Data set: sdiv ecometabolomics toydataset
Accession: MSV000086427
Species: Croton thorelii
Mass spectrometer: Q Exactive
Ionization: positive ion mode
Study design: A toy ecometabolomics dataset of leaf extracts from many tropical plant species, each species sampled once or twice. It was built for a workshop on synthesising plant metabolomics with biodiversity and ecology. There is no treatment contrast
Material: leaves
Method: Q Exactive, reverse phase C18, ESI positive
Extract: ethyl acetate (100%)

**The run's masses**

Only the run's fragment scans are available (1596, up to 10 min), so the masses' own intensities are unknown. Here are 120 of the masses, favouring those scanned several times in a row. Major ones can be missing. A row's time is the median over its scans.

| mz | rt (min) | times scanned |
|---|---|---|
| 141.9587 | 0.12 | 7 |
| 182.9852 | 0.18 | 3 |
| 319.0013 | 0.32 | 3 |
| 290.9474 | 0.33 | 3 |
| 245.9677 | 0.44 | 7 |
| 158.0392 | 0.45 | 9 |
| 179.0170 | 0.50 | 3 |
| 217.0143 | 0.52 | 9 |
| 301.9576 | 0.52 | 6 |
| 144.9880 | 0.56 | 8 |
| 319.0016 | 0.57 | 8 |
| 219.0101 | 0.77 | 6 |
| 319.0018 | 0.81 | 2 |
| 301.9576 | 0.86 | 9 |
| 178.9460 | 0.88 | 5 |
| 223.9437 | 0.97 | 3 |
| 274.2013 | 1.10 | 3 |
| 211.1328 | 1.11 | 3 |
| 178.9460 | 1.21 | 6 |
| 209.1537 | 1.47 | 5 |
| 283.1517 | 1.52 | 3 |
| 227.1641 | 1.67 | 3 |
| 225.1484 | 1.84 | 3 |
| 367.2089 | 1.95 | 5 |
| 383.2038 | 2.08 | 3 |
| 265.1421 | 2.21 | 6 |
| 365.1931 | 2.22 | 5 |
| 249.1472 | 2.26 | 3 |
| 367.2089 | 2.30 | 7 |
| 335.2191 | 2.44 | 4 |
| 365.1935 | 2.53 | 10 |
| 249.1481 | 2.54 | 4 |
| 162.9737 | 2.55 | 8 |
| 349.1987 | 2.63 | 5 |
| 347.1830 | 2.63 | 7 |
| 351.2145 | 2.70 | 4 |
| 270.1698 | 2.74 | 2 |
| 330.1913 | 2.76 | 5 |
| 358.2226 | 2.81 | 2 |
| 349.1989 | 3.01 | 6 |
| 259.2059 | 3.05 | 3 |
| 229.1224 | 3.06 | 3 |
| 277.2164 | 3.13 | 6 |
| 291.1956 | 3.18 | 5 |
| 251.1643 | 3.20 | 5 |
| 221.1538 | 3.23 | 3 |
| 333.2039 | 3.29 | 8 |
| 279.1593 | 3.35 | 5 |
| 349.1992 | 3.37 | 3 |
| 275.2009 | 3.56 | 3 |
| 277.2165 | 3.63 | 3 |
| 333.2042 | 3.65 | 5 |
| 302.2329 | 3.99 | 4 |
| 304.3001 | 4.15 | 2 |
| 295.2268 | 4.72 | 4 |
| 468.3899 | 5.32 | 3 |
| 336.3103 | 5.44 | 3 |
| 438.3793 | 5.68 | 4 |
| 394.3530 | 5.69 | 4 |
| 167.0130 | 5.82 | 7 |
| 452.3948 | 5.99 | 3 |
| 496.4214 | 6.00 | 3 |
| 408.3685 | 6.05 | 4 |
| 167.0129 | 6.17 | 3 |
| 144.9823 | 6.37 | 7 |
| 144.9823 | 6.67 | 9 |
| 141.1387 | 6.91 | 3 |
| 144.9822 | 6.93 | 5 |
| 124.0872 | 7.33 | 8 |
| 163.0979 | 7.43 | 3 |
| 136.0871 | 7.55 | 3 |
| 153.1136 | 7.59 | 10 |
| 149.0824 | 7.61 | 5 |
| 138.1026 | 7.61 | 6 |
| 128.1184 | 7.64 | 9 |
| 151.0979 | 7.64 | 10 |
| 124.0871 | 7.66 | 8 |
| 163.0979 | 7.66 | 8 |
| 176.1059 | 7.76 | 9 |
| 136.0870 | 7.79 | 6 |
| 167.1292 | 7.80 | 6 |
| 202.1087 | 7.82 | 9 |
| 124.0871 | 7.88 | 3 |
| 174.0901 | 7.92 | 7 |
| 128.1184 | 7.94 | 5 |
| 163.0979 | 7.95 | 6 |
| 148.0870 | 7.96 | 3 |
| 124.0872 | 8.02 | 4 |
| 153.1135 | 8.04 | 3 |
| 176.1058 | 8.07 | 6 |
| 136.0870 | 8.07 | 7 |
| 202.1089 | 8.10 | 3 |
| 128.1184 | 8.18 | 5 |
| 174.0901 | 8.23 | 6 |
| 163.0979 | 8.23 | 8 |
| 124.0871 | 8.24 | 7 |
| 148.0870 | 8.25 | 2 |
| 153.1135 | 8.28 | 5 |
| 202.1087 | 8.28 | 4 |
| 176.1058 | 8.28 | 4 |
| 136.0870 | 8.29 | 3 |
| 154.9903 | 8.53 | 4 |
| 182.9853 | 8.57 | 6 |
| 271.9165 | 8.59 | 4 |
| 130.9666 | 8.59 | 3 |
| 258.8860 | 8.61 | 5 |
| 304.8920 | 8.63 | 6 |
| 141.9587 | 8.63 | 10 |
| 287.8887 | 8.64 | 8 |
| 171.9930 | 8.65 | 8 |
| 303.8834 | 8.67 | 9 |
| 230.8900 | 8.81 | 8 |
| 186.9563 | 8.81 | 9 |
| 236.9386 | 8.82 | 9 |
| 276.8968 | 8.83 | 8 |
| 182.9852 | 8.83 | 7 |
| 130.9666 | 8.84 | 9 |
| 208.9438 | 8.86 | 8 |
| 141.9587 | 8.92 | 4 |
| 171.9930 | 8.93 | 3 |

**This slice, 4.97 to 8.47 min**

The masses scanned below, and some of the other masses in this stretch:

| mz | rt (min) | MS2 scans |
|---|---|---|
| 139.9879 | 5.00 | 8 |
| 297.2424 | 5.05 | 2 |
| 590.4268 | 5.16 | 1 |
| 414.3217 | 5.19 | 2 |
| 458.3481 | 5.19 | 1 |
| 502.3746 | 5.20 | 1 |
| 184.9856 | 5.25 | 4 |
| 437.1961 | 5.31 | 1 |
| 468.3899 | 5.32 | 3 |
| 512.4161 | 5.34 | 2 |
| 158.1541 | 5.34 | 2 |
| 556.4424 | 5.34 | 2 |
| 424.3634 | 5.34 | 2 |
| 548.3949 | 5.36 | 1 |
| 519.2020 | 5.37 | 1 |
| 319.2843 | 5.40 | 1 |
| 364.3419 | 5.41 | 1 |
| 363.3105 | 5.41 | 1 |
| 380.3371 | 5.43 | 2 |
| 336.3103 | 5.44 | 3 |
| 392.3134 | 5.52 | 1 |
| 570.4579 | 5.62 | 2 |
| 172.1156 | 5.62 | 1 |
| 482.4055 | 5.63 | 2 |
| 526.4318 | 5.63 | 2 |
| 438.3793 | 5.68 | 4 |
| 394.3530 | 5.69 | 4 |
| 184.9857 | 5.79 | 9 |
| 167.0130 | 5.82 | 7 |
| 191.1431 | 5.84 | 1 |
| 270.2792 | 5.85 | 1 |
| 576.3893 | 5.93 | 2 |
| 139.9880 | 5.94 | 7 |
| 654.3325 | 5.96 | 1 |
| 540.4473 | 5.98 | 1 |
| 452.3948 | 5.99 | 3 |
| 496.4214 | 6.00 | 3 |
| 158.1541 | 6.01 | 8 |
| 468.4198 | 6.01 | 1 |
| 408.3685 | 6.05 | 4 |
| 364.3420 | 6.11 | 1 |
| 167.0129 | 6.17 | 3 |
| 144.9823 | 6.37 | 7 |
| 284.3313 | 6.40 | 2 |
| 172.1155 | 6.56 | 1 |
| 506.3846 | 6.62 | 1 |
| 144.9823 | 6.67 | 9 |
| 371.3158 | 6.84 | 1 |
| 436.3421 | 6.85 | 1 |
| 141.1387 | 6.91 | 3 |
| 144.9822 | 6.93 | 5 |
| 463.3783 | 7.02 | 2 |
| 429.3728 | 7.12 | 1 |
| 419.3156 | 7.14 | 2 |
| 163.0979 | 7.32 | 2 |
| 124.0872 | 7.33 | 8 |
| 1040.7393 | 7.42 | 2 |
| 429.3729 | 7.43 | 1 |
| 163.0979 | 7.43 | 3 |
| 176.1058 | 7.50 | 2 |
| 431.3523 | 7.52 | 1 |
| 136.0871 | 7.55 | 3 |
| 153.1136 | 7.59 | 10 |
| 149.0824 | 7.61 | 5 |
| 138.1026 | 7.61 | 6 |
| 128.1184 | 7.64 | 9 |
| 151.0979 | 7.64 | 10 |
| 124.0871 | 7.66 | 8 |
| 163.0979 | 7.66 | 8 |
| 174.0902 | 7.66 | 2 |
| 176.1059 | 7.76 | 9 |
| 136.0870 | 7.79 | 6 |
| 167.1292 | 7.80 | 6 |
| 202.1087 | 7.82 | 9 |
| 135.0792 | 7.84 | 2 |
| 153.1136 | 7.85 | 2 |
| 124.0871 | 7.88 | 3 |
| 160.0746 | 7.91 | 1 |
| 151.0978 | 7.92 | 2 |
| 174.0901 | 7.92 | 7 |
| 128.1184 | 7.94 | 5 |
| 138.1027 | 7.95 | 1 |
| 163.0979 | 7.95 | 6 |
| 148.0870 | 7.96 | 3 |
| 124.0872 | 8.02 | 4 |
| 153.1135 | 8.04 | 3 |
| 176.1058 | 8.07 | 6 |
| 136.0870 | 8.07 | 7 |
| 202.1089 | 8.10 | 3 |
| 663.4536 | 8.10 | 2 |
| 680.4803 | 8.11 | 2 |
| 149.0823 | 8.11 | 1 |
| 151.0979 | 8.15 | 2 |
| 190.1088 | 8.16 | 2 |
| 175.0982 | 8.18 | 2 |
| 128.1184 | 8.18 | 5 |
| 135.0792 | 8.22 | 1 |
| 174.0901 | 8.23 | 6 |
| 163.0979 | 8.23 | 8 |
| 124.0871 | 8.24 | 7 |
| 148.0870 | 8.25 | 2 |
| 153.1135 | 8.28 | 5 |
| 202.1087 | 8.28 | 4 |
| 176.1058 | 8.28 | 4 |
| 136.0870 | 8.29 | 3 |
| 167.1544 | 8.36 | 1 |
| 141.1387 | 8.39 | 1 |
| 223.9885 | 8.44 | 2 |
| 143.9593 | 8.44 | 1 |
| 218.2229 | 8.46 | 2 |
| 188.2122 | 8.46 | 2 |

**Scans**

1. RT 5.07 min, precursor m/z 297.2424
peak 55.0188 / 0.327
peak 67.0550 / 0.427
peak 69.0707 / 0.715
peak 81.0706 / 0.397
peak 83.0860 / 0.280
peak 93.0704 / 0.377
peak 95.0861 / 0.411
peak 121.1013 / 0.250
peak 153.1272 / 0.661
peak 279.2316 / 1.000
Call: Composition C18H33O3+; not identified further.
Annotated peaks:
- 55.0188: C3H3O+
- 67.0550: C5H7+
- 69.0707: C5H9+
- 81.0706: C6H9+
- 83.0860: C6H11+
- 93.0704: C7H9+
- 95.0861: C7H11+
- 121.1013: C9H13+
- 153.1272: C10H17O+

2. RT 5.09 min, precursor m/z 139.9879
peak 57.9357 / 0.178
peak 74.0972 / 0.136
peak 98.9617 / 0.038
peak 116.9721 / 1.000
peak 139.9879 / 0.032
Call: Reads as inorganic or metal-containing ion. A better scan would help confirm this.

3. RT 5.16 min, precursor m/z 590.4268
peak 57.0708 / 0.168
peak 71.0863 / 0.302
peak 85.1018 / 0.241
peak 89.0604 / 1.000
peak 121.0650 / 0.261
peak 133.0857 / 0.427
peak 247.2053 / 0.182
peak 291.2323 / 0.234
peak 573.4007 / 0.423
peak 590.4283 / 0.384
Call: [M+NH4]+ of C31H56O9; a weak lead is CCCCCCCCCc1ccc(OCCOCCOCCOCCOCCOCCOCCOCCO)cc1 or something close to it.
Ranked candidates for C31H56O9 [M+NH4]+:
- CCCCCCCCCc1ccc(OCCOCCOCCOCCOCCOCCOCCOCCO)cc1 42%
- CCCCCCC(C)(C)c1ccc(OCCOCCOCCOCCOCCOCCOCCOCCO)cc1 7%
- CCC(C)CCC(CC)c1ccc(OCCOCCOCCOCCOCCOCCOCCOCCO)cc1 3%
- other 48%
Annotated peaks:
- 57.0708: C4H9+
- 71.0863: C5H11+
- 85.1018: C6H13+
- 121.0650: C8H9O+
- 291.2323: C19H31O2+
- 573.4007: C31H57O9+ loss of NH3
- 590.4283: C31H60NO9+ precursor

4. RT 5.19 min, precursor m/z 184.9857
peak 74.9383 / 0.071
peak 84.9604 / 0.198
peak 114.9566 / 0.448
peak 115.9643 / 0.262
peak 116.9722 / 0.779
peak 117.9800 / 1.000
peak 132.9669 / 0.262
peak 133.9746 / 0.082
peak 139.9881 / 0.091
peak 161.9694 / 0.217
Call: Reads as inorganic or metal-containing ion.

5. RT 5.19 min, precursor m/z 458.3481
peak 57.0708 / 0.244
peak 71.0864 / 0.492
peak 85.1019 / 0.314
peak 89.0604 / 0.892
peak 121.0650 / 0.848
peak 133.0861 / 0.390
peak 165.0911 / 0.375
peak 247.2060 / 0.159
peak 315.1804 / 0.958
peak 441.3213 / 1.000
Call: [M+NH4]+ of C25H44O6; a weak lead is CCCCCCC(C)(C)c1ccc(OCCOCCOCCOCCOCCO)cc1 or something close to it.
Ranked candidates for C25H44O6 [M+NH4]+:
- CCCCCCC(C)(C)c1ccc(OCCOCCOCCOCCOCCO)cc1 40%
- CCCCCCCCCc1ccc(OCCOCCOCCOCCOCCO)cc1 12%
- CCC(C)CCC(CC)c1ccc(OCCOCCOCCOCCOCCO)cc1 3%
- other 45%
Annotated peaks:
- 57.0708: C4H9+
- 71.0864: C5H11+
- 85.1019: C6H13+
- 121.0650: C8H9O+
- 165.0911: C10H13O2+
- 247.2060: C17H27O+
- 315.1804: C16H27O6+
- 441.3213: C25H45O6+ loss of NH3

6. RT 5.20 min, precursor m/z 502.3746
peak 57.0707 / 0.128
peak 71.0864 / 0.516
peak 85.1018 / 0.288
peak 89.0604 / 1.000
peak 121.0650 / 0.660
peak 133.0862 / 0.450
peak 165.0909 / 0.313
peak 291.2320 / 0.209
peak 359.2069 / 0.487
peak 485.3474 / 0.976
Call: Likely formula C27H48O7 ([M+NH4]+, ion C27H52NO7+).
Ranked candidates for C27H48O7 [M+NH4]+:
- CCCCCCC(C)(C)c1ccc(OCCOCCOCCOCCOCCOCCO)cc1 21%
- CCCCCCCCCc1ccc(OCCOCCOCCOCCOCCOCCO)cc1 14%
- other 65%
Annotated peaks:
- 57.0707: C4H9+
- 71.0864: C5H11+
- 85.1018: C6H13+
- 121.0650: C8H9O+
- 165.0909: C10H13O2+
- 359.2069: C18H31O7+
- 485.3474: C27H49O7+ loss of NH3

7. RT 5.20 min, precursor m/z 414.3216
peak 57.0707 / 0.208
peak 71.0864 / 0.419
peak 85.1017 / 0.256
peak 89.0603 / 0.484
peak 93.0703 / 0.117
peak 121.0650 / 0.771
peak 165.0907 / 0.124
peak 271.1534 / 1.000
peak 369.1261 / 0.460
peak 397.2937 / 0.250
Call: Likely formula C23H40O5 ([M+NH4]+, ion C23H44NO5+).
Annotated peaks:
- 57.0707: C4H9+
- 71.0864: C5H11+
- 85.1017: C6H13+
- 93.0703: C7H9+
- 121.0650: C8H9O+
- 165.0907: C10H13O2+

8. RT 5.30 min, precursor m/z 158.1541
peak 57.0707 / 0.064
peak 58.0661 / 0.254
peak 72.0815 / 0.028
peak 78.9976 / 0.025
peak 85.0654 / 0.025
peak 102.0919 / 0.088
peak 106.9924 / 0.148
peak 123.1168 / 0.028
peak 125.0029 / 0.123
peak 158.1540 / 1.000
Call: [M+H]+ of C9H19NO, probably 2,2,6,6-Tetramethyl-4-piperidinol, CC1(C)CC(O)CC(C)(C)N1.
Ranked candidates for C9H19NO [M+H]+:
- 2,2,6,6-Tetramethyl-4-piperidinol, CC1(C)CC(O)CC(C)(C)N1 71%
- other 29%
Annotated peaks:
- 57.0707: C4H9+
- 58.0661: C3H8N+
- 72.0815: C4H10N+ loss of C5H10O
- 85.0654: C5H9O+ loss of C4H11N
- 102.0919: C5H12NO+ loss of C4H8
- 123.1168: C9H15+ loss of H2O + NH3
- 158.1540: C9H20NO+ precursor

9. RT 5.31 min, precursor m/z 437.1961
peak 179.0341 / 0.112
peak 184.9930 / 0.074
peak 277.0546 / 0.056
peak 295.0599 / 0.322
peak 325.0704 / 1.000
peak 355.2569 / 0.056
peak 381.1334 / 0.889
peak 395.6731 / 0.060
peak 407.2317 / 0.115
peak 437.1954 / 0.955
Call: Likely formula C26H28O6 ([M+H]+, ion C26H29O6+).
Ranked candidates for C26H28O6 [M+H]+:
- Flemingsin, COc1cc(-c2coc3c(CC=C(C)C)c(O)c(CC=C(C)C)c(O)c3c2=O)ccc1O 19%
- COc1ccc(-c2cc(=O)c3c(O)c(CC=C(C)C)c(O)cc3o2)c(CC=C(C)C)c1O 10%
- COc1cc2oc(-c3ccc(O)cc3O)c(CC=C(C)C)c(=O)c2c(O)c1CC=C(C)C 4%
- COc1cc(O)ccc1-c1coc2c(CC=C(C)C)c(O)c(CC=C(C)C)c(O)c2c1=O 4%
- other 63%
Annotated peaks:
- 179.0341: C9H7O4+
- 295.0599: C17H11O5+
- 381.1334: C22H21O6+ loss of C4H8
- 437.1954: C26H29O6+ precursor

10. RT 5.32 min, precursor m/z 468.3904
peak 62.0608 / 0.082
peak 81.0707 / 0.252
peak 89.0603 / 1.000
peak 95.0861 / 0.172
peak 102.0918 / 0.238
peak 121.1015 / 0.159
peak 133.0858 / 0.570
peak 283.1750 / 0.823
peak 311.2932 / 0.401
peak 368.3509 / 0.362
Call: Composition C24H54NO7+; not identified further.
Annotated peaks:
- 81.0707: C6H9+
- 95.0861: C7H11+
- 121.1015: C9H13+
- 283.1750: C12H27O7+

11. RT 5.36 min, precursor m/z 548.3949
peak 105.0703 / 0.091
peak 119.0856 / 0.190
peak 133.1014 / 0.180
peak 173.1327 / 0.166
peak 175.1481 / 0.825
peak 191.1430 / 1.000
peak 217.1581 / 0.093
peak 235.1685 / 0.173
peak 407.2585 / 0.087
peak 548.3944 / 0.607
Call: Ion formula probably C32H54NO6+.
Ranked candidates for C32H50O6 [M+NH4]+:
- CC(=O)OC1CC2(C)C(CCC3(C)C2CC=C2C4C(C)C(C)CCC4(C(=O)O)CCC23C)C(C)(CO)C1O 8%
- CC(=O)OCC(C)C1CCC2(C(=O)O)CCC3(C)C(CCC4C5(C)CCC(=O)C(C)(C)C5CC(O)C43C)C12 8%
- COC(=O)C12CCC(C)C(C)(O)C1C1=CCC3C4(C)CCC(O)C(C)(C(=O)OC)C4CCC3(C)C1(C)CC2 5%
- COC(=O)C12CCC(C)(C)CC1C1=CCC3C4(C)CC(OC)C(O)C(C)(C(=O)O)C4CCC3(C)C1(C)CC2 4%
- other 75%
Annotated peaks:
- 105.0703: C8H9+
- 119.0856: C9H11+
- 133.1014: C10H13+
- 173.1327: C13H17+
- 175.1481: C13H19+
- 191.1430: C13H19O+
- 548.3944: C32H54NO6+ precursor

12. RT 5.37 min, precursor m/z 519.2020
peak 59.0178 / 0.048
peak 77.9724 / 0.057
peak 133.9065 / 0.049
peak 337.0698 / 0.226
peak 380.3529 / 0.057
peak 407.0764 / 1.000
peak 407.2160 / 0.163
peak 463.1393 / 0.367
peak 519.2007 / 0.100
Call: Ion formula probably C30H31O8+.
Annotated peaks:
- 407.0764: C22H15O8+
- 463.1393: C26H23O8+ loss of C4H8
- 519.2007: C30H31O8+ precursor

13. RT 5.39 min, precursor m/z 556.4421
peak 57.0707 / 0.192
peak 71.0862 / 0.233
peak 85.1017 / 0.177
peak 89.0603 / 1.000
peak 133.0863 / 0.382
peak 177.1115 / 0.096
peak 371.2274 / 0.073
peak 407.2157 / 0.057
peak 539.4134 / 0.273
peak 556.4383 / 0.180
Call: [M+NH4]+ of C28H58O9; probably Octaethylene glycol monododecyl ether, CCCCCCCCCCCCOCCOCCOCCOCCOCCOCCOCCOCCO or a near isomer. Likely class: Organooxygen compounds.
Annotated peaks:
- 57.0707: C4H9+
- 71.0862: C5H11+
- 85.1017: C6H13+
- 89.0603: C4H9O2+
- 133.0863: C6H13O3+
- 371.2274: C16H35O9+
- 556.4383: C28H62NO9+ precursor

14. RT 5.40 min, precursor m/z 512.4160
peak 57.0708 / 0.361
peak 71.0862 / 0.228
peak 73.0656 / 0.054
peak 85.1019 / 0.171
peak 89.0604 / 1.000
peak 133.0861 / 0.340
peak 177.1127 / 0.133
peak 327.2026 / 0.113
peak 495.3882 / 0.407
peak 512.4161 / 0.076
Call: [M+NH4]+ of C26H54O8; a weak lead is Dodecylheptaglycol, CCCCCCCCCCCCOCCOCCOCCOCCOCCOCCOCCO or something close to it.
Annotated peaks:
- 57.0708: C4H9+
- 71.0862: C5H11+
- 73.0656: C4H9O+
- 85.1019: C6H13+
- 89.0604: C4H9O2+
- 133.0861: C6H13O3+
- 177.1127: C8H17O4+
- 327.2026: C14H31O8+
- 512.4161: C26H58NO8+ precursor

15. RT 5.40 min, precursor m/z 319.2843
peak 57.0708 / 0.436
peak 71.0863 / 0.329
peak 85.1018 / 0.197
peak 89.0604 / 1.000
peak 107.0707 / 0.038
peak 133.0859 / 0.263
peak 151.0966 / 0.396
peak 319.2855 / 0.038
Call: [M+H]+, C18H38O4, CCCCCCCCCCCCOCCOCCOCCO, Triethylene Glycol Monododecyl Ether [level 2] Branching and double-bond position are not determined by this spectrum.
Annotated peaks:
- 57.0708: C4H9+
- 71.0863: C5H11+
- 85.1018: C6H13+
- 107.0707: C4H11O3+
- 151.0966: C6H15O4+
- 319.2855: C18H39O4+ precursor

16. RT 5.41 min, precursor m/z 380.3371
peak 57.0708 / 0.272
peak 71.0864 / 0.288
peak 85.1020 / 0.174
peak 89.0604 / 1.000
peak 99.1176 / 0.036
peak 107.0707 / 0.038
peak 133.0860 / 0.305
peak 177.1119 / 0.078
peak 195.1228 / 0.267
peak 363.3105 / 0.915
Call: [M+NH4]+ of C20H42O5; probably 3,6,9,12-Tetraoxatetracosan-1-ol, CCCCCCCCCCCCOCCOCCOCCOCCO or a near isomer.
Annotated peaks:
- 57.0708: C4H9+
- 71.0864: C5H11+
- 85.1020: C6H13+
- 195.1228: C8H19O5+
- 363.3105: C20H43O5+ loss of NH3

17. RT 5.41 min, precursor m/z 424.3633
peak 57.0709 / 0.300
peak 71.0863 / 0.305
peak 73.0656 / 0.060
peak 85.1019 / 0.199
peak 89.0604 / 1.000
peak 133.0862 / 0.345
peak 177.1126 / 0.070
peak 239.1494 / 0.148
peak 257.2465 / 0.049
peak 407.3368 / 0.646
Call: [M+NH4]+ of C22H46O6; a weak lead is Laureth-5, CCCCCCCCCCCCOCCOCCOCCOCCOCCO or something close to it.
Annotated peaks:
- 57.0709: C4H9+
- 71.0863: C5H11+
- 73.0656: C4H9O+
- 85.1019: C6H13+
- 239.1494: C10H23O6+
- 407.3368: C22H47O6+ loss of NH3

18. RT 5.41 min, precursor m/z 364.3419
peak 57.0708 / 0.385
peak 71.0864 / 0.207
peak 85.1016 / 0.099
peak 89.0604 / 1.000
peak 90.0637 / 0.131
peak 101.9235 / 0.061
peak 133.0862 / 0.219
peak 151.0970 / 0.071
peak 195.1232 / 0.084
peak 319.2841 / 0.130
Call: [M+NH4]+ of C20H42O4; a weak lead is 2-[2-(2-tetradecoxyethoxy)ethoxy]ethanol, CCCCCCCCCCCCCCOCCOCCOCCO or something close to it.
Annotated peaks:
- 57.0708: C4H9+
- 71.0864: C5H11+
- 85.1016: C6H13+
- 151.0970: C6H15O4+
- 319.2841: C18H39O4+ loss of C2H7N

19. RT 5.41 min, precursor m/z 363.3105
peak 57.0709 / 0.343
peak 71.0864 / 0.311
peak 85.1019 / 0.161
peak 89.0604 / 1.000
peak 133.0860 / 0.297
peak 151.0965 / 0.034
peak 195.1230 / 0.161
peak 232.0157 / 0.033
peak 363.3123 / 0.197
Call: Elutes with scan 16, and together they fit one molecule, C20H42O5, as [M+NH4]+ there and [M+H]+ here. [M+H]+ of C20H42O5; probably 3,6,9,12-Tetraoxatetracosan-1-ol, CCCCCCCCCCCCOCCOCCOCCOCCO or a near isomer.
Annotated peaks:
- 57.0709: C4H9+
- 71.0864: C5H11+
- 85.1019: C6H13+
- 195.1230: C8H19O5+
- 363.3123: C20H43O5+ precursor

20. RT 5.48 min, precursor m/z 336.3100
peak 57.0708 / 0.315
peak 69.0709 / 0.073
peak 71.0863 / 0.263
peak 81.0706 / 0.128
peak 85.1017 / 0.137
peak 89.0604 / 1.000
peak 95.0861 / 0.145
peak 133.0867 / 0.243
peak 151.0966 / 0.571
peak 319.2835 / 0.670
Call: Appears at about the same time as scan 15, and the two masses fit one molecule, C18H38O4, as [M+H]+ there and [M+NH4]+ here. [M+NH4]+ of C18H38O4; probably Triethylene Glycol Monododecyl Ether, CCCCCCCCCCCCOCCOCCOCCO or a near isomer.
Annotated peaks:
- 57.0708: C4H9+
- 69.0709: C5H9+
- 71.0863: C5H11+
- 81.0706: C6H9+
- 85.1017: C6H13+
- 95.0861: C7H11+
- 151.0966: C6H15O4+

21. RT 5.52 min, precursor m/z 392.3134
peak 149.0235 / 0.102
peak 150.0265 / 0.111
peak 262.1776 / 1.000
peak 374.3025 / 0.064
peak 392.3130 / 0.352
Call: Likely formula C22H43NO3 ([M+Na]+, ion C22H43NNaO3+). Another ion of the same compound would help confirm this.
Annotated peaks:
- 262.1776: C14H25NNaO2+
- 392.3130: C22H43NNaO3+ precursor

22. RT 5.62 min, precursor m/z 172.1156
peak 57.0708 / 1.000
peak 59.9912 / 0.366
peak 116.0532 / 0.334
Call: Likely formula C9H17NS ([M+H]+, ion C9H18NS+).
Ranked candidates for C9H17NS [M+H]+:
- 1-isothiocyanato-2,4,4-trimethylpentane, CC(CN=C=S)CC(C)(C)C 15%
- CC(C)CCCCCN=C=S (in silico) 7%
- 1-isothiocyanatooctane, CCCCCCCCN=C=S 5%
- other 73%
Annotated peaks:
- 57.0708: C4H9+
- 59.9912: CH2NS+
- 116.0532: C5H10NS+ loss of C4H8

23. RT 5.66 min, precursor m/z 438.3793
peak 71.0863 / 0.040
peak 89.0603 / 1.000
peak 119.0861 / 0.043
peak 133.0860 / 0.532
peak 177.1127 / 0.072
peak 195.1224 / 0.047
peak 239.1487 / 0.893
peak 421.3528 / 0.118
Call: Likely formula C23H48O6 ([M+NH4]+, ion C23H52NO6+).
Ranked candidates for C23H48O6 [M+NH4]+:
- 2-[2-[2-[2-(2-tridecoxyethoxy)ethoxy]ethoxy]ethoxy]ethanol, CCCCCCCCCCCCCOCCOCCOCCOCCOCCO 20%
- CCCCCCCCCCCC(C)OCCOCCOCCOCCOCCO (in silico) 11%
- other 69%
Annotated peaks:
- 119.0861: C9H11+
- 195.1224: C8H19O5+
- 239.1487: C10H23O6+
- 421.3528: C23H49O6+ loss of NH3

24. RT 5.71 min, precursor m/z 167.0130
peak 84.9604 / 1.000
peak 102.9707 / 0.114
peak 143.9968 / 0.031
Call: Reads as inorganic or metal-containing ion.

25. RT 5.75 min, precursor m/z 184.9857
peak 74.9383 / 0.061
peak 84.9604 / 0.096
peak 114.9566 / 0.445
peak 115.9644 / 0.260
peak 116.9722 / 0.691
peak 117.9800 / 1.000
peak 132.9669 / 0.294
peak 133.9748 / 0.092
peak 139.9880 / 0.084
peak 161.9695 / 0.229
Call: Reads as inorganic or metal-containing ion.

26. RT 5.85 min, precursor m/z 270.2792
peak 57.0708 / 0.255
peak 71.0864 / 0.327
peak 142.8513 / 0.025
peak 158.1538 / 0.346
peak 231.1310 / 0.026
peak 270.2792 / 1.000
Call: Likely formula C17H35NO ([M+H]+, ion C17H36NO+).
Ranked candidates for C17H35NO [M+H]+:
- N,N-bis(2-ethylhexyl)formamide, CCCCC(CC)CN(C=O)CC(CC)CCCC 28%
- N,N-dioctylformamide, CCCCCCCCN(C=O)CCCCCCCC 6%
- N-octylnonanamide, CCCCCCCCNC(=O)CCCCCCCC 4%
- other 62%
Annotated peaks:
- 57.0708: C4H9+
- 71.0864: C5H11+
- 158.1538: C9H20NO+
- 270.2792: C17H36NO+ precursor

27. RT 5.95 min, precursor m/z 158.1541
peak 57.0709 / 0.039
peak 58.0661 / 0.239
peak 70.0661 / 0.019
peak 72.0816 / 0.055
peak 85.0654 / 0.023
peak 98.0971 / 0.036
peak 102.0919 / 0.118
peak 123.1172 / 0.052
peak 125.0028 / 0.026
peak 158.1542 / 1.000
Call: [M+H]+ of C9H19NO, probably 2,2,6,6-Tetramethyl-4-piperidinol, CC1(C)CC(O)CC(C)(C)N1.
Ranked candidates for C9H19NO [M+H]+:
- 2,2,6,6-Tetramethyl-4-piperidinol, CC1(C)CC(O)CC(C)(C)N1 75%
- other 25%
Annotated peaks:
- 57.0709: C4H9+
- 58.0661: C3H8N+
- 70.0661: C4H8N+ loss of C5H12O
- 72.0816: C4H10N+ loss of C5H10O
- 85.0654: C5H9O+ loss of C4H11N
- 98.0971: C6H12N+ loss of C3H8O
- 102.0919: C5H12NO+ loss of C4H8
- 123.1172: C9H15+ loss of H2O + NH3
- 158.1542: C9H20NO+ precursor

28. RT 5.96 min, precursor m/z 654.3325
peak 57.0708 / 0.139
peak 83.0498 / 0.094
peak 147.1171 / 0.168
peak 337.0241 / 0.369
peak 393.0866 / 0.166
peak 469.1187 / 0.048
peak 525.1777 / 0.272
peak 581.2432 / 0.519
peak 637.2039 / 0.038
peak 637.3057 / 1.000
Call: Tentatively CC(C)(C)c1ccc(OP2(=O)OCC3(CO2)COP(=O)(Oc2ccc(C(C)(C)C)cc2C(C)(C)C)OC3)c(C(C)(C)C)c1 (C33H50O8P2, [M+NH4]+).
Ranked candidates for C33H50O8P2 [M+NH4]+:
- CC(C)(C)c1ccc(OP2(=O)OCC3(CO2)COP(=O)(Oc2ccc(C(C)(C)C)cc2C(C)(C)C)OC3)c(C(C)(C)C)c1 66%
- other 34%
Annotated peaks:
- 57.0708: C4H9+
- 83.0498: C5H7O+
- 147.1171: C11H15+
- 337.0241: C11H15O8P2+
- 393.0866: C15H23O8P2+
- 469.1187: C21H27O8P2+
- 581.2432: C29H43O8P2+ loss of C4H11N
- 637.3057: C33H51O8P2+ loss of NH3

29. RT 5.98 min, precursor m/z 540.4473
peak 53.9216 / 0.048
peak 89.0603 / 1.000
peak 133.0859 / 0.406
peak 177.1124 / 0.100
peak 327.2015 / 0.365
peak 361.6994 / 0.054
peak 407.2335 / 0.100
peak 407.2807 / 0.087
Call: [M+NH4]+ of C28H58O8; a weak lead is CCCCCCCCCCCCCCOCCOCCOCCOCCOCCOCCOCCO or something close to it. Likely class: Organooxygen compounds.
Annotated peaks:
- 327.2015: C14H31O8+

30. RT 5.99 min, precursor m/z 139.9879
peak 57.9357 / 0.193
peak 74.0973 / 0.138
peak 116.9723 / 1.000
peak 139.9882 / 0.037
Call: Reads as inorganic or metal-containing ion. A better scan would help confirm this.

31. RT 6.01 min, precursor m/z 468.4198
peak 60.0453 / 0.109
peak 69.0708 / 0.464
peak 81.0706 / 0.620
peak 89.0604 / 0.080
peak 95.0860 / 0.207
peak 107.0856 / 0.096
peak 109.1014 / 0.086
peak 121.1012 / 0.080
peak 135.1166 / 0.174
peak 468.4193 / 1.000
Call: Likely formula C32H53NO ([M+H]+, ion C32H54NO+).
Annotated peaks:
- 60.0453: C2H6NO+
- 69.0708: C5H9+
- 81.0706: C6H9+
- 95.0860: C7H11+
- 107.0856: C8H11+
- 109.1014: C8H13+
- 121.1012: C9H13+
- 135.1166: C10H15+
- 468.4193: C32H54NO+ precursor

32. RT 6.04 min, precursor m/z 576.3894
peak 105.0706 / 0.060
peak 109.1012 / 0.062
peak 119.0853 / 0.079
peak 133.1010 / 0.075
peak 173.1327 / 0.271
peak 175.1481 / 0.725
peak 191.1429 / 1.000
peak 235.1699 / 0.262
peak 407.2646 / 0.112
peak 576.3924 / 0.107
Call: Tentative formulas, best first: C33H54NO7+ 0.84. If C33H54NO7+: fragment formulas: 235.1699 C15H23O2+, 191.1429 C13H19O+, 175.1481 C13H19+, 173.1327 C13H17+, 133.1010 C10H13+, 119.0853 C9H11+, 109.1012 C8H13+, 105.0706 C8H9+.

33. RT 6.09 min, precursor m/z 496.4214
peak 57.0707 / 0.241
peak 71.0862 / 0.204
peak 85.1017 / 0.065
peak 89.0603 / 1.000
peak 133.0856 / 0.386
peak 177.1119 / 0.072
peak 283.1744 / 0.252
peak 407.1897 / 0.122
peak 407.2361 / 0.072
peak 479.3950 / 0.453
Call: [M+NH4]+ of C26H54O7; a weak lead is 3,6,9,12,15,18-Hexaoxadotriacontan-1-ol, CCCCCCCCCCCCCCOCCOCCOCCOCCOCCOCCO or something close to it.
Annotated peaks:
- 57.0707: C4H9+
- 71.0862: C5H11+
- 85.1017: C6H13+
- 479.3950: C26H55O7+ loss of NH3

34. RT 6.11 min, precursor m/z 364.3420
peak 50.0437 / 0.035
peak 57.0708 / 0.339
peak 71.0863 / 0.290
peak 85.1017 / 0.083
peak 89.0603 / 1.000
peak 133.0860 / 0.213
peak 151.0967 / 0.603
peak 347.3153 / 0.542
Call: Likely formula C20H42O4 ([M+NH4]+, ion C20H46NO4+).
Ranked candidates for C20H42O4 [M+NH4]+:
- 2-[2-(2-tetradecoxyethoxy)ethoxy]ethanol, CCCCCCCCCCCCCCOCCOCCOCCO 50%
- other 50%
Annotated peaks:
- 57.0708: C4H9+
- 71.0863: C5H11+
- 85.1017: C6H13+
- 151.0967: C6H15O4+

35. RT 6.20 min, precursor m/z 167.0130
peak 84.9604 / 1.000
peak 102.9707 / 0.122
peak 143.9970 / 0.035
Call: Reads as inorganic or metal-containing ion.

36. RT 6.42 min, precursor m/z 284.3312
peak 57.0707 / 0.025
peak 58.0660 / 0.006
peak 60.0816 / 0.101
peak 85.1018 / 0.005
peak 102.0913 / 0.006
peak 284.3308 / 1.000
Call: Likely formula C19H42N ([M]+, ion C19H42N+).
Ranked candidates for C19H42N [M]+:
- cetrimonium, CCCCCCCCCCCCCCCC[N+](C)(C)C 17%
- other 83%
Annotated peaks:
- 57.0707: C4H9+
- 58.0660: C3H8N+
- 60.0816: C3H10N+
- 85.1018: C6H13+
- 284.3308: C19H42N+ precursor

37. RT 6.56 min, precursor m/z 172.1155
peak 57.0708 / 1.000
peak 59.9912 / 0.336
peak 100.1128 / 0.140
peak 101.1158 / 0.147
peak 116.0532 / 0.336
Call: Likely formula C9H17NS ([M+H]+, ion C9H18NS+).
Ranked candidates for C9H17NS [M+H]+:
- 2-isothiocyanato-2,4,4-trimethylpentane, CC(C)(C)CC(C)(C)N=C=S 11%
- CC(C)CCCCCN=C=S (in silico) 5%
- 1-isothiocyanato-2,4,4-trimethylpentane, CC(CN=C=S)CC(C)(C)C 5%
- other 79%
Annotated peaks:
- 57.0708: C4H9+
- 59.9912: CH2NS+
- 100.1128: C6H14N+ loss of C3H4S
- 116.0532: C5H10NS+ loss of C4H8

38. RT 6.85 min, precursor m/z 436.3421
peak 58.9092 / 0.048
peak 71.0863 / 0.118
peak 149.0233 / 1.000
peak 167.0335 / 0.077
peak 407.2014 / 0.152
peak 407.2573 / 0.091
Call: Likely formula C26H42O4 ([M+NH4]+, ion C26H46NO4+).
Ranked candidates for C26H42O4 [M+NH4]+:
- Dinonyl phthalate, CCCCCCCCCOC(=O)c1ccccc1C(=O)OCCCCCCCCC 11%
- Octyl decyl phthalate, CCCCCCCCCCOC(=O)c1ccccc1C(=O)OCCCCCCCC 5%
- 1-O-heptyl 2-O-undecyl benzene-1,2-dicarboxylate, CCCCCCCCCCCOC(=O)c1ccccc1C(=O)OCCCCCCC 4%
- bis(2-ethylheptyl) benzene-1,2-dicarboxylate, CCCCCC(CC)COC(=O)c1ccccc1C(=O)OCC(CC)CCCCC 3%
- other 77%
Annotated peaks:
- 71.0863: C5H11+
- 149.0233: C8H5O3+
- 167.0335: C8H7O4+

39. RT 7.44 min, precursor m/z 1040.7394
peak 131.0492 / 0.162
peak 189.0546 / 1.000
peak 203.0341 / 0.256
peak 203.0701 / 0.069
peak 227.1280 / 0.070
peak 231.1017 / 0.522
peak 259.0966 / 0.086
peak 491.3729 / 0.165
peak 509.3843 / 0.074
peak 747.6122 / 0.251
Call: Not annotated.

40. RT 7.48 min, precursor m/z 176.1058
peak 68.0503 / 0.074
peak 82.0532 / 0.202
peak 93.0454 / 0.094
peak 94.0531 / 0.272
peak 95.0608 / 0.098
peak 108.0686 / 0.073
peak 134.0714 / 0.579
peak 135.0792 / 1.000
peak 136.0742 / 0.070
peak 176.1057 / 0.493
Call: Small ions: 134.0714 C7H8N3+.

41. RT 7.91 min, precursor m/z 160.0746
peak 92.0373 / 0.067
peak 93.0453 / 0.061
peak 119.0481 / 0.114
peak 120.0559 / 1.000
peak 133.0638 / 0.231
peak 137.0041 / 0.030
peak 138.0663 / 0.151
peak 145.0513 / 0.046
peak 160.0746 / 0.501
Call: Losses from the precursor: HCN to 133.0638. Small ions: 120.0559 C6H6N3+, 93.0453 C5H5N2+.

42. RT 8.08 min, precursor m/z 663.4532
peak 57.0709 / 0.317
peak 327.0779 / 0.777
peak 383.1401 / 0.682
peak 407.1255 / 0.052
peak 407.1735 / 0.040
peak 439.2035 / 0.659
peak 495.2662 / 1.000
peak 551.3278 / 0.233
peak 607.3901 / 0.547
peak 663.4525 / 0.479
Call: Tentative formulas, best first: C44H59N2O3+ 0.20.

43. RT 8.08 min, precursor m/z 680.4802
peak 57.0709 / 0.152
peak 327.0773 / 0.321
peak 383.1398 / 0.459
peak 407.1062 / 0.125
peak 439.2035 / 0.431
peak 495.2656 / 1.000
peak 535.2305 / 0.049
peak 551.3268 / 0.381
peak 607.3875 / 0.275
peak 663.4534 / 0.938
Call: Tentatively Tris(2,4-di-tert-butylphenyl)phosphate, CC(C)(C)c1ccc(OP(=O)(Oc2ccc(C(C)(C)C)cc2C(C)(C)C)Oc2ccc(C(C)(C)C)cc2C(C)(C)C)c(C(C)(C)C)c1 (C42H63O4P, [M+NH4]+). A better scan would help confirm this.
Ranked candidates for C42H63O4P [M+NH4]+:
- Tris(2,4-di-tert-butylphenyl)phosphate, CC(C)(C)c1ccc(OP(=O)(Oc2ccc(C(C)(C)C)cc2C(C)(C)C)Oc2ccc(C(C)(C)C)cc2C(C)(C)C)c(C(C)(C)C)c1 68%
- other 32%
Annotated peaks:
- 57.0709: C4H9+
- 439.2035: C26H32O4P+
- 495.2656: C30H40O4P+
- 663.4534: C42H64O4P+ loss of NH3

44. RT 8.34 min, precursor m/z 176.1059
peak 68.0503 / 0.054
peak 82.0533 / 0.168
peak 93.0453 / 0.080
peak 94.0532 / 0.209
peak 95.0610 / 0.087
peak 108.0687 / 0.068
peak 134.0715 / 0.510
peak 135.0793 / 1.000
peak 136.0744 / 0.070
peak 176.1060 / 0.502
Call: Small ions: 134.0715 C7H8N3+.

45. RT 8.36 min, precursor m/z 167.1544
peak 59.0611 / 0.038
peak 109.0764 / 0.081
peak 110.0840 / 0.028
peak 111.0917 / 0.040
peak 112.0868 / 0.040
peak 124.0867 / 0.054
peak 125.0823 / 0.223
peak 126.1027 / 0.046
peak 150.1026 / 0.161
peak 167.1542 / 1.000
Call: Ion formula probably C10H19N2+. This spectrum alone may not be enough to confirm it.

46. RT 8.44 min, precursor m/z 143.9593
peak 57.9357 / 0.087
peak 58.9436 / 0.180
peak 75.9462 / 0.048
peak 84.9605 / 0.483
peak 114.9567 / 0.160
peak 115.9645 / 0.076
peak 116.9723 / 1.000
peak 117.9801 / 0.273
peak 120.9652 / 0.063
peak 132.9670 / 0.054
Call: Reads as inorganic or metal-containing ion.

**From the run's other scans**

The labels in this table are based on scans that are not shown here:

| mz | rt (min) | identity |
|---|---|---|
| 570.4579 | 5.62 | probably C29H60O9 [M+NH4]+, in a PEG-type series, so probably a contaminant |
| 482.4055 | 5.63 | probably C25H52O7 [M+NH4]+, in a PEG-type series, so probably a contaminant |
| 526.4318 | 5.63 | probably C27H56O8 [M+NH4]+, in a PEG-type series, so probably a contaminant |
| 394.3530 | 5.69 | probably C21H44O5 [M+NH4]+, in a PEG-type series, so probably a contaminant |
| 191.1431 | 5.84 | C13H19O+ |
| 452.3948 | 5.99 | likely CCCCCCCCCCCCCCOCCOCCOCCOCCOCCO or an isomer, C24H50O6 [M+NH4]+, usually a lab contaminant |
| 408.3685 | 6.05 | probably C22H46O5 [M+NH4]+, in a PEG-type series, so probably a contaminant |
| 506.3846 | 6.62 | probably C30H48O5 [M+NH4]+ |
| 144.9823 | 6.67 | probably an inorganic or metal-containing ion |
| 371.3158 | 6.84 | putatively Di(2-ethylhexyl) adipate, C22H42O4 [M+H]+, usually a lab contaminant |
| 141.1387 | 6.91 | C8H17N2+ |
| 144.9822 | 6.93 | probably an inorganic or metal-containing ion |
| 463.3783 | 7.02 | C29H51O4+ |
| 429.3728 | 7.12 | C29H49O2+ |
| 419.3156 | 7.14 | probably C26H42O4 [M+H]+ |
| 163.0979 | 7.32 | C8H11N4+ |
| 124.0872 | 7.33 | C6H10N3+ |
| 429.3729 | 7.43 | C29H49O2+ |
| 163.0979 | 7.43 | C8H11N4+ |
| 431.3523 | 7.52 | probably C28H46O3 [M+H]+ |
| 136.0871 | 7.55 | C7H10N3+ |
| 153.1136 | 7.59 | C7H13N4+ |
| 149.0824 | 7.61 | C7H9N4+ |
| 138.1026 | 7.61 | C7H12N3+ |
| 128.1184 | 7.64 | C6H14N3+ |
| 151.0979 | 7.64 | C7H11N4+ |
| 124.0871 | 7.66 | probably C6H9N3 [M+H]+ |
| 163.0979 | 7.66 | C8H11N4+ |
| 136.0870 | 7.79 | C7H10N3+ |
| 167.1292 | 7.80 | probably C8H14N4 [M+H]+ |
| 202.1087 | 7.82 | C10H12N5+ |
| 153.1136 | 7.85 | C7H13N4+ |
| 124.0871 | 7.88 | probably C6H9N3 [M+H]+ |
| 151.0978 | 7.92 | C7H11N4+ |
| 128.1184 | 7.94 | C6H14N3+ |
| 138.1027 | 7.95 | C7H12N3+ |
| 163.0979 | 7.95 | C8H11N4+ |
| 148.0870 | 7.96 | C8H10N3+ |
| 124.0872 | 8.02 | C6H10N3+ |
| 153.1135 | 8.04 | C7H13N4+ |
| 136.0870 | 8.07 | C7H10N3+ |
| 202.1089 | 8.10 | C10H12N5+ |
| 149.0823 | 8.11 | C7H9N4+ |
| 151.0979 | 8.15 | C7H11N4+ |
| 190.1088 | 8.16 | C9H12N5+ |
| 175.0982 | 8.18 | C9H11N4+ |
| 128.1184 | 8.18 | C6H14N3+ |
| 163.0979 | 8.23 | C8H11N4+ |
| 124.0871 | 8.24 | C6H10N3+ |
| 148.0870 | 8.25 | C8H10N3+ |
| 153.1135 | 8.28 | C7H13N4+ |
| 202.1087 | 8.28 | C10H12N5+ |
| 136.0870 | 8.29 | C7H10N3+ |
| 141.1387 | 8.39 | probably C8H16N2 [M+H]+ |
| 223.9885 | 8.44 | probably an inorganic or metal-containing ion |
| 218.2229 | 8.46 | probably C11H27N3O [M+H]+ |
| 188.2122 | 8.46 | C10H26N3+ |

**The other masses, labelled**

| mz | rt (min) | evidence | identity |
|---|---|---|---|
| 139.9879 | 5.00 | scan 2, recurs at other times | probably an inorganic or metal-containing ion (perhaps background, or a peak's tail) |
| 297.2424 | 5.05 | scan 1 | C18H33O3+ |
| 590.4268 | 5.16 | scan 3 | tentatively CCCCCCCCCc1ccc(OCCOCCOCCOCCOCCOCCOCCOCCO)cc1 or an isomer, C31H56O9 [M+NH4]+, usually a lab contaminant |
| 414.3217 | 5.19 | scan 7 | probably C23H40O5 [M+NH4]+ |
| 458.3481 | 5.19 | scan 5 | tentatively CCCCCCC(C)(C)c1ccc(OCCOCCOCCOCCOCCO)cc1 or an isomer, C25H44O6 [M+NH4]+, usually a lab contaminant |
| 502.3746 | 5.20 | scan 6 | probably C27H48O7 [M+NH4]+ |
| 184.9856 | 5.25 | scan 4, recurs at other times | probably an inorganic or metal-containing ion (perhaps background, or a peak's tail) |
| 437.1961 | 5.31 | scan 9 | probably C26H28O6 [M+H]+ |
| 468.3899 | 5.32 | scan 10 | C24H54NO7+, in a PEG-type series, so probably a contaminant |
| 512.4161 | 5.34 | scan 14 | tentatively Dodecylheptaglycol or an isomer, C26H54O8 [M+NH4]+, usually a lab contaminant |
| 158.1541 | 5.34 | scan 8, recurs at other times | likely 2,2,6,6-Tetramethyl-4-piperidinol, C9H19NO [M+H]+, usually a lab contaminant (perhaps background, or a peak's tail) |
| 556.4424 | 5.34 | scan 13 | likely Octaethylene glycol monododecyl ether or an isomer, C28H58O9 [M+NH4]+, usually a lab contaminant |
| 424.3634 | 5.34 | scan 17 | tentatively Laureth-5 or an isomer, C22H46O6 [M+NH4]+, usually a lab contaminant |
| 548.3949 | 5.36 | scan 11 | tentatively C32H54NO6+ |
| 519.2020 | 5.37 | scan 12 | tentatively C30H31O8+ |
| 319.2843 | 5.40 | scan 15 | putatively Triethylene Glycol Monododecyl Ether or an isomer, C18H38O4 [M+H]+, usually a lab contaminant |
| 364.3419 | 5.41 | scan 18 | tentatively 2-[2-(2-tetradecoxyethoxy)ethoxy]ethanol or an isomer, C20H42O4 [M+NH4]+, usually a lab contaminant |
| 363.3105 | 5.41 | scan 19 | likely 3,6,9,12-Tetraoxatetracosan-1-ol or an isomer, C20H42O5 [M+H]+, usually a lab contaminant |
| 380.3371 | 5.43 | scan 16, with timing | probably [M+NH4]+ of the molecule that gives 363.3105 (likely 3,6,9,12-Tetraoxatetracosan-1-ol or an isomer), usually a lab contaminant |
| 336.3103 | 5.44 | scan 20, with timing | probably [M+NH4]+ of the molecule that gives 319.2843 (putatively Triethylene Glycol Monododecyl Ether or an isomer), usually a lab contaminant |
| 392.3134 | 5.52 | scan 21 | probably C22H43NO3 [M+Na]+ |
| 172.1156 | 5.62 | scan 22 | probably C9H17NS [M+H]+ |
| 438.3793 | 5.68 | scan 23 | probably C23H48O6 [M+NH4]+, in a PEG-type series, so probably a contaminant |
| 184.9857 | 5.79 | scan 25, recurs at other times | probably an inorganic or metal-containing ion (perhaps background, or a peak's tail) |
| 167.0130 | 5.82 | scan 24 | probably an inorganic or metal-containing ion |
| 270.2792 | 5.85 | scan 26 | probably C17H35NO [M+H]+ |
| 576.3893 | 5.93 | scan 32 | unknown |
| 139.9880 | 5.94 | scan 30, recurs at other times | probably an inorganic or metal-containing ion (perhaps background, or a peak's tail) |
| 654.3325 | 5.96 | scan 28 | tentatively CC(C)(C)c1ccc(OP2(=O)OCC3(CO2)COP(=O)(Oc2ccc(C(C)(C)C)cc2C(C)(C)C)OC3)c(C(C)(C)C)c1, C33H50O8P2 [M+NH4]+, usually a lab contaminant |
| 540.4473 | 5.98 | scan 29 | tentatively CCCCCCCCCCCCCCOCCOCCOCCOCCOCCOCCOCCO or an isomer, C28H58O8 [M+NH4]+, usually a lab contaminant |
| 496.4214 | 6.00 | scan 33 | tentatively 3,6,9,12,15,18-Hexaoxadotriacontan-1-ol or an isomer, C26H54O7 [M+NH4]+, usually a lab contaminant |
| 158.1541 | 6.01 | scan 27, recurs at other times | likely 2,2,6,6-Tetramethyl-4-piperidinol, C9H19NO [M+H]+, usually a lab contaminant (perhaps background, or a peak's tail) |
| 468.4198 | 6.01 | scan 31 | probably C32H53NO [M+H]+ |
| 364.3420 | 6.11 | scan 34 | probably C20H42O4 [M+NH4]+, in a PEG-type series, so probably a contaminant |
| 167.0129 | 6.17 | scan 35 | probably an inorganic or metal-containing ion |
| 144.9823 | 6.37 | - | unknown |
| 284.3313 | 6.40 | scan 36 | probably C19H42N [M]+ |
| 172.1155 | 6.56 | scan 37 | probably C9H17NS [M+H]+ |
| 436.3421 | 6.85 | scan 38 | probably C26H42O4 [M+NH4]+ |
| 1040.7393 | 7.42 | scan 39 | unknown |
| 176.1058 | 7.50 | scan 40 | unknown |
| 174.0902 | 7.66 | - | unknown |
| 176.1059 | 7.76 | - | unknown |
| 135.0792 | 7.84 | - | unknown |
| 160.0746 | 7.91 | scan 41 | unknown |
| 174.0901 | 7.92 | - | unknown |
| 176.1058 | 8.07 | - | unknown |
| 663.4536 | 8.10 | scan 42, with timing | probably [M+H]+ of the molecule that gives 680.4803 (tentatively Tris(2,4-di-tert-butylphenyl)phosphate), usually a lab contaminant |
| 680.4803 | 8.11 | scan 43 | tentatively Tris(2,4-di-tert-butylphenyl)phosphate, C42H63O4P [M+NH4]+, usually a lab contaminant |
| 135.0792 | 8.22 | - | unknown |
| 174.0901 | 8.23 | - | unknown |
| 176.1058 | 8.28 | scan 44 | unknown |
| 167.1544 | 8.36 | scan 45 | tentatively C10H19N2+ |
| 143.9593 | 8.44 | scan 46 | probably an inorganic or metal-containing ion |

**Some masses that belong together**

- At 5.40 min, 2 masses probably come from one molecule, putatively Triethylene Glycol Monododecyl Ether or an isomer (C18H38O4), usually a lab contaminant: 319.2843 [M+H]+ and 336.3103 [M+NH4]+.
- At 5.41 min, 2 masses probably come from one molecule, likely 3,6,9,12-Tetraoxatetracosan-1-ol or an isomer (C20H42O5), usually a lab contaminant: 363.3105 [M+H]+ and 380.3371 [M+NH4]+.
- At 8.11 min, 2 masses probably come from one molecule, tentatively Tris(2,4-di-tert-butylphenyl)phosphate (C42H63O4P), usually a lab contaminant: 680.4803 [M+NH4]+ and 663.4536 [M+H]+.